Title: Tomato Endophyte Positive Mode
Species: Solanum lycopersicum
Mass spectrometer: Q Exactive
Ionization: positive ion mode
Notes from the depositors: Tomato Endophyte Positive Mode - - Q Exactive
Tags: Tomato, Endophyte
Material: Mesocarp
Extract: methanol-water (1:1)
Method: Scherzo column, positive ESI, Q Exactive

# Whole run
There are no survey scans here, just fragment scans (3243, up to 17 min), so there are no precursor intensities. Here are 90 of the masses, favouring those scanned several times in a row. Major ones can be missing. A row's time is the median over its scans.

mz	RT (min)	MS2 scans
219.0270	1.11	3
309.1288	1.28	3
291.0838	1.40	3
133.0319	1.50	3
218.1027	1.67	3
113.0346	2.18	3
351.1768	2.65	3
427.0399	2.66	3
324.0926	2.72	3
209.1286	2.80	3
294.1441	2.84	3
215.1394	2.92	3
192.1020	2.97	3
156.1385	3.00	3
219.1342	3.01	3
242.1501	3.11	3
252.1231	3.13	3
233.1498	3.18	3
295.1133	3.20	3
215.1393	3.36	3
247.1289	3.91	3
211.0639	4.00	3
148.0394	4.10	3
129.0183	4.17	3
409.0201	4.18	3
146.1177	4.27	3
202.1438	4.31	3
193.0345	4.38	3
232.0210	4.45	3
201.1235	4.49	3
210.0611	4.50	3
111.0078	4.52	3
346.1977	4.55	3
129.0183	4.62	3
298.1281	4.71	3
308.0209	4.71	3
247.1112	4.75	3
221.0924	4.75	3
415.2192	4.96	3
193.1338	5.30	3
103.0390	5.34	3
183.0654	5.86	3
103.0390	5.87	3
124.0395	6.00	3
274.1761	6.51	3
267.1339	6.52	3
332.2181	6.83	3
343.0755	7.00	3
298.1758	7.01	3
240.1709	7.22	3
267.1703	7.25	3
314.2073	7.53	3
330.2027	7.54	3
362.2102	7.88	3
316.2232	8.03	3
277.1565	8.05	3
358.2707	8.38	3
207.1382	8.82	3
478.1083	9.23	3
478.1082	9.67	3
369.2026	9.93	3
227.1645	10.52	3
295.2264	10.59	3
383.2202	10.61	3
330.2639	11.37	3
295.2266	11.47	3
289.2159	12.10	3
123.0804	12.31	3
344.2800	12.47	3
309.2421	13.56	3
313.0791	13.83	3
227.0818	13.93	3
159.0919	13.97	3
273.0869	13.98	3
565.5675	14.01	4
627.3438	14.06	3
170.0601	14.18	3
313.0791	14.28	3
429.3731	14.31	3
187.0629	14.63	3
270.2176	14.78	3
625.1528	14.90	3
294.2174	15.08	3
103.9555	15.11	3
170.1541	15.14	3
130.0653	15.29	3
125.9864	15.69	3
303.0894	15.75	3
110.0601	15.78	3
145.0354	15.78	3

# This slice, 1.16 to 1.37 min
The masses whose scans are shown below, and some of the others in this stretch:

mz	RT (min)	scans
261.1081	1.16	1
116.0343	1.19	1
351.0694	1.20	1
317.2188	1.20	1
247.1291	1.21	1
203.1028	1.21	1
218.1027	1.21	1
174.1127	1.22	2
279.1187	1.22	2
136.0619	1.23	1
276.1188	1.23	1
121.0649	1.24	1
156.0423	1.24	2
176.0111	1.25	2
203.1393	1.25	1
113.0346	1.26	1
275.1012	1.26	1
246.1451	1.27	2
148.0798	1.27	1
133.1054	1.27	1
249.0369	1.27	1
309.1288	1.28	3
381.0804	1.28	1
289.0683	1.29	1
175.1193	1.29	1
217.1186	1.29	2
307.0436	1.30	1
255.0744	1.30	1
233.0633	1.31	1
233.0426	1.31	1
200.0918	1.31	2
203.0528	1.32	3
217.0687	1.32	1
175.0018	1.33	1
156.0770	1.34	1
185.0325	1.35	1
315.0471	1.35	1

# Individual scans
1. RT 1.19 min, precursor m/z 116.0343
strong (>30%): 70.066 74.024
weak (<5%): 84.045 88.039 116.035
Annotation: The ion is C4H6NO3+. Estimated probability 1.00.
Peak assignments:
  116.035 C4H6NO3+ precursor
  74.024 C2H4NO2+ loss of C2H2O
Candidates for C4H5NO3 [M+H]+, with the chance of each:
  3-aminooxolane-2,5-dione, NC1CC(=O)OC1=O: 0.22
  4-oxoazetidine-2-carboxylic acid, O=C1CC(C(=O)O)N1: 0.05
  none of these: 0.73

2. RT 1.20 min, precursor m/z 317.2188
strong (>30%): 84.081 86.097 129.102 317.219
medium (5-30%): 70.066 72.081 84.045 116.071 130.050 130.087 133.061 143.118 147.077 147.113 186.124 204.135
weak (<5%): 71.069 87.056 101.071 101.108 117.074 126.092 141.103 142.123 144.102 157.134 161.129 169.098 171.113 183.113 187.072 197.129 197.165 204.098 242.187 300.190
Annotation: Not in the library, but it fragments like Lysyl-Isoleucine (CCC(C)C(NC(=O)C(N)CCCCN)C(=O)O) offset by +57.0215 = +C2H3NO. So [M+H]+ of C14H28N4O4. The scaffold is a hypothesis.
Peak assignments:
  317.219 C14H29N4O4+ precursor
  242.187 C12H24N3O2+ loss of C2H5NO2
  204.135 C8H18N3O3+
  204.098 C7H14N3O4+
  197.165 C11H21N2O+
  187.072 C7H11N2O4+
  186.124 C8H16N3O2+
  171.113 C8H15N2O2+
  147.113 C6H15N2O2+
  147.077 C5H11N2O3+
  144.102 C7H14NO2+
  143.118 C7H15N2O+
  141.103 C7H13N2O+
  130.087 C6H12NO2+
  130.050 C5H8NO3+
  129.102 C6H13N2O+
  126.092 C7H12NO+
  116.071 C5H10NO2+
  101.108 C5H13N2+
  101.071 C4H9N2O+
  86.097 C5H12N+
  84.081 C5H10N+
  84.045 C4H6NO+
  72.081 C4H10N+
  70.066 C4H8N+

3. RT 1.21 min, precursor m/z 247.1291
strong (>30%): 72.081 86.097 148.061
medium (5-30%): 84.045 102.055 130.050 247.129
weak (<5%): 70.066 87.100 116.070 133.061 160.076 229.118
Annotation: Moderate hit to Val-Glu, CC(C)C(N)C(=O)NC(CCC(=O)O)C(=O)O; C10H18N2O5 as [M+H]+. The formula is firmer than the structure. Compound class: Organic acids and derivatives / Carboxylic acids and derivatives.
Peak assignments:
  247.129 C10H19N2O5+ precursor
  148.061 C5H10NO4+ loss of C5H9NO
  130.050 C5H8NO3+
  102.055 C4H8NO2+
  84.045 C4H6NO+
  72.081 C4H10N+

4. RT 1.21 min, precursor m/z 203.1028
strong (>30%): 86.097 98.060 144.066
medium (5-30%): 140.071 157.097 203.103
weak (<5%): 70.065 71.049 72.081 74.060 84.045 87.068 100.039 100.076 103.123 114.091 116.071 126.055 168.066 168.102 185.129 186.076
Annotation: Likely formula C8H14N2O4 ([M+H]+, ion C8H15N2O4+). Estimated probability 0.89. Class: Carboxylic acids and derivatives.
Peak assignments:
  203.103 C8H15N2O4+ precursor
  157.097 C7H13N2O2+ loss of CH2O2
  144.066 C6H10NO3+ loss of C2H5NO
  140.071 C7H10NO2+ loss of CH5NO2
  98.060 C5H8NO+
  86.097 C5H12N+

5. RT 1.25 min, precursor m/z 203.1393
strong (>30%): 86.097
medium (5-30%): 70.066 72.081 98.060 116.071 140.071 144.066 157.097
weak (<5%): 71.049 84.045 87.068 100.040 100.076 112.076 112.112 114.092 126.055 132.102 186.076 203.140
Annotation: The ion is C9H19N2O3+. Estimated probability 0.99. Class: Carboxylic acids and derivatives.
Peak assignments:
  203.140 C9H19N2O3+ precursor
  157.097 C7H13N2O2+ loss of C2H6O
  144.066 C6H10NO3+ loss of C3H9N
  140.071 C7H10NO2+
  116.071 C5H10NO2+ loss of C4H9NO
  98.060 C5H8NO+
  86.097 C5H12N+
  72.081 C4H10N+
  70.066 C4H8N+

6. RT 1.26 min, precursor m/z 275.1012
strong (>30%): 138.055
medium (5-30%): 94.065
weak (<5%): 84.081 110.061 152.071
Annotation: The ion is C14H15N2O4+. Estimated probability 1.00.
Peak assignments:
  138.055 C7H8NO2+
  94.065 C6H8N+

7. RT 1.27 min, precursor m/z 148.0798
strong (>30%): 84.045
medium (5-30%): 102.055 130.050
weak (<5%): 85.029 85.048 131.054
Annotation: [M+H]+ of C5H10N2O3, probably Glutamine, NC(=O)CCC(N)C(=O)O. Estimated probability 0.85. Class: Carboxylic acids and derivatives. The selected precursor is its M+1 isotope peak.

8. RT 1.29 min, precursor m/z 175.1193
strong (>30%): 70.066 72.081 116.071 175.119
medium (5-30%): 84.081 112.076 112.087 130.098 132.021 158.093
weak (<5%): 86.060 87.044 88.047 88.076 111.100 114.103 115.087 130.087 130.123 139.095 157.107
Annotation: Tentative: Arginine (C6H14N4O2, [M+H]+), N=C(N)NCCCC(N)C(=O)O, or a close isomer. Compound class: Organic acids and derivatives / Carboxylic acids and derivatives.
Peak assignments:
  175.119 C6H15N4O2+ precursor
  158.093 C6H12N3O2+ loss of NH3
  130.098 C5H12N3O+ loss of CH3NO
  116.071 C5H10NO2+ loss of CH5N3
  115.087 C5H11N2O+ loss of CH4N2O
  114.103 C5H12N3+ loss of CH3NO2
  112.087 C5H10N3+ loss of CH5NO2
  72.081 C4H10N+
  70.066 C4H8N+

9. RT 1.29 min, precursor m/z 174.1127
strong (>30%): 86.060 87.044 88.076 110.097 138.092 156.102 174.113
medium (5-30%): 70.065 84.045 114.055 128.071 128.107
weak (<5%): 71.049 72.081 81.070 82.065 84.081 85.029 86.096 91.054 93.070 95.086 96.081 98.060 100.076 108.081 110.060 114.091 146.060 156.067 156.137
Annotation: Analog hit: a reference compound | CC(CO)NCCCC(=O)O | [M+H]+ | delta +12.0000 | +C. That gives C8H15NO3 ([M+H]+). The scaffold is a hypothesis.
Peak assignments:
  174.113 C8H16NO3+ precursor
  156.102 C8H14NO2+ loss of H2O
  138.092 C8H12NO+ loss of 2 H2O
  114.091 C6H12NO+ loss of C2H4O2
  110.097 C7H12N+ loss of CH2O2 + H2O
  98.060 C5H8NO+ loss of C3H8O2
  95.086 C7H11+ loss of CH5NO3
  88.076 C4H10NO+ loss of C4H6O2
  87.044 C4H7O2+ loss of C4H9NO
  86.060 C4H8NO+ loss of C4H8O2
  70.065 C4H8N+

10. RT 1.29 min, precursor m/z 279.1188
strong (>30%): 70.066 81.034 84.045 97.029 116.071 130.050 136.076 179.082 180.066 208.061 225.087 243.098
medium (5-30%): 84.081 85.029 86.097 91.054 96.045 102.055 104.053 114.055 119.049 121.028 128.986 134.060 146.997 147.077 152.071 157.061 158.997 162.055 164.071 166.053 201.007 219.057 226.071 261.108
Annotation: Likely formula C10H18N2O7 ([M+H]+, ion C10H19N2O7+). Estimated probability 0.93. Class: Carboxylic acids and derivatives.
Peak assignments:
  261.108 C10H17N2O6+ loss of H2O
  243.098 C10H15N2O5+ loss of 2 H2O
  226.071 C10H12NO5+ loss of 2 H2O + NH3
  225.087 C10H13N2O4+ loss of 3 H2O
  208.061 C10H10NO4+
  180.066 C9H10NO3+
  179.082 C9H11N2O2+
  164.071 C9H10NO2+
  162.055 C9H8NO2+
  157.061 C6H9N2O3+
  152.071 C8H10NO2+
  147.077 C5H11N2O3+
  136.076 C8H10NO+
  134.060 C8H8NO+
  130.050 C5H8NO3+
  121.028 C7H5O2+
  119.049 C8H7O+
  116.071 C5H10NO2+
  114.055 C5H8NO2+
  102.055 C4H8NO2+
  97.029 C5H5O2+
  96.045 C5H6NO+
  91.054 C7H7+
  86.097 C5H12N+
  85.029 C4H5O2+
  84.081 C5H10N+
  84.045 C4H6NO+
  81.034 C5H5O+
  70.066 C4H8N+

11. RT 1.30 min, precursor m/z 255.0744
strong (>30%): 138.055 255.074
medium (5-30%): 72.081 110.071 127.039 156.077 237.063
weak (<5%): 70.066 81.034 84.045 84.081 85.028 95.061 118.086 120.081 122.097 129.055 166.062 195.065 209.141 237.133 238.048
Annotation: [M+K]+ of C9H16N2O4; a weak lead is 2,5-Bis(acetylamino)pentanoic acid, CC(=O)NCCCC(NC(C)=O)C(=O)O or something close to it. Estimated probability 0.55.
Peak assignments:
  255.074 C9H16KN2O4+ precursor
  237.063 C9H14KN2O3+ loss of H2O
  138.055 C7H8NO2+
  127.039 C6H7O3+
  72.081 C4H10N+
Candidates for C9H16N2O4 [M+K]+, with the chance of each:
  2,5-Bis(acetylamino)pentanoic acid, CC(=O)NCCCC(NC(C)=O)C(=O)O: 0.42
  none of these: 0.58

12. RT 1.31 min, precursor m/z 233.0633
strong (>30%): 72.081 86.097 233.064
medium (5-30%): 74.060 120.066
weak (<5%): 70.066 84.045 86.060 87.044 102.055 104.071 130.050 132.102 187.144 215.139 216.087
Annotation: Small ions: 74.060 C3H8NO+.

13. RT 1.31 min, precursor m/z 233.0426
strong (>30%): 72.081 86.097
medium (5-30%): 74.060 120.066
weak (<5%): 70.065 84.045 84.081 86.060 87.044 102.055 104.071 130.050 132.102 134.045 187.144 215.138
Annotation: Small ions: 74.060 C3H8NO+, 72.081 C4H10N+.

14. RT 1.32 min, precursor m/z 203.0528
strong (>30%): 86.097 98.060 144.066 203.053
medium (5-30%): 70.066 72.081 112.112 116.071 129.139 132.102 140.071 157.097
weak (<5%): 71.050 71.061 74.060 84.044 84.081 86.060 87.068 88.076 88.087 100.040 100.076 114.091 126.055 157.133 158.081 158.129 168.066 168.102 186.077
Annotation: Small ions: 98.060 C5H8NO+.

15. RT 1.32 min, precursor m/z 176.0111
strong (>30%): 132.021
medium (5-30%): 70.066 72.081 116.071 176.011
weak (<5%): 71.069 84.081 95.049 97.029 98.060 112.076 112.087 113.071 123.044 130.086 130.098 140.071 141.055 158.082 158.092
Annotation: The ion is C7H7KNO2+. Another ion of the same compound would help confirm this. Estimated probability 0.90.
Peak assignments:
  176.011 C7H7KNO2+ precursor
  132.021 C6H7KN+ loss of CO2

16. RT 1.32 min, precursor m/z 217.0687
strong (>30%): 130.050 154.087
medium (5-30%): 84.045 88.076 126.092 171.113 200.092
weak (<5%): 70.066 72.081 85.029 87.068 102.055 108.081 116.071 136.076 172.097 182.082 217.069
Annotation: The ion is C7H14NaO6+. A better scan would help confirm this. Much of the strong signal is not assigned to this ion.

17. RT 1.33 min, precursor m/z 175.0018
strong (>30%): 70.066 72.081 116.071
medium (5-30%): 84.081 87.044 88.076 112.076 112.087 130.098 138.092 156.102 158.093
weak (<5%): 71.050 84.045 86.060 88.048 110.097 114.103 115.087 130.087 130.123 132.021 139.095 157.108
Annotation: Unassigned.

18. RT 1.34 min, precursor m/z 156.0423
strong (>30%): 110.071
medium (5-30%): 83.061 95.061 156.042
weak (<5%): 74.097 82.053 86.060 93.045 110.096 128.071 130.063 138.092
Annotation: Unknown.

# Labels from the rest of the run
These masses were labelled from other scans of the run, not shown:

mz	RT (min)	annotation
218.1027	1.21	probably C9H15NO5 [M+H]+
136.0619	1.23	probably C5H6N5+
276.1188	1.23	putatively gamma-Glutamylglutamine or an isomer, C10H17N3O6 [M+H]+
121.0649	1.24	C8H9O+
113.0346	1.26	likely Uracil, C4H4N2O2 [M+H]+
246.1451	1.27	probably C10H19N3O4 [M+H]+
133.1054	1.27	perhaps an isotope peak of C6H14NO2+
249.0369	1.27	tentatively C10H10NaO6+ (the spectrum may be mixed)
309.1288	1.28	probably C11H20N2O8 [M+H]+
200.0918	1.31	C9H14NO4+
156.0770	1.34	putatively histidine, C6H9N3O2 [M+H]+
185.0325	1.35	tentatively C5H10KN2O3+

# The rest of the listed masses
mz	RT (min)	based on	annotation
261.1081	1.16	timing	probably [M+H-H2O]+ of the molecule that gives 279.1187 (C10H18N2O7)
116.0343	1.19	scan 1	C4H6NO3+
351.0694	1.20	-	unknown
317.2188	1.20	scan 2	probably C14H28N4O4 [M+H]+
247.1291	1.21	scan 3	tentatively Val-Glu or an isomer, C10H18N2O5 [M+H]+
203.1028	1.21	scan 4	probably C8H14N2O4 [M+H]+
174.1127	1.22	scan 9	probably C8H15NO3 [M+H]+
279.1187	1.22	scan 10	probably C10H18N2O7 [M+H]+
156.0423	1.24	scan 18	unknown
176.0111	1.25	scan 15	probably C7H7KNO2+
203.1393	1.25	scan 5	C9H19N2O3+
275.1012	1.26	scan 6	C14H15N2O4+
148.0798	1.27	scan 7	perhaps an isotope peak of C5H11N2O3+
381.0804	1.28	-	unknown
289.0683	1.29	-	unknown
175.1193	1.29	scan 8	tentatively Arginine or an isomer, C6H14N4O2 [M+H]+
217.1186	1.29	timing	probably [M+H]+ of the molecule that gives 255.0744 (tentatively 2,5-Bis(acetylamino)pentanoic acid or an isomer)
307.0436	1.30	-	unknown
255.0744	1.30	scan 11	tentatively 2,5-Bis(acetylamino)pentanoic acid or an isomer, C9H16N2O4 [M+K]+
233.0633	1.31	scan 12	unknown
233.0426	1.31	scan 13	unknown
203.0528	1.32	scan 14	unknown
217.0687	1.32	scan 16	probably C7H14NaO6+ (the spectrum may be mixed)
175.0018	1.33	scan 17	unknown
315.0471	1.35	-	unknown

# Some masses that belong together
- At 1.22 min, 2 masses probably come from one molecule, C10H18N2O7: 279.1187 [M+H]+ and 261.1081 [M+H-H2O]+.
- At 1.30 min, 2 masses probably come from one molecule, tentatively 2,5-Bis(acetylamino)pentanoic acid or an isomer (C9H16N2O4): 255.0744 [M+K]+ and 217.1186 [M+H]+.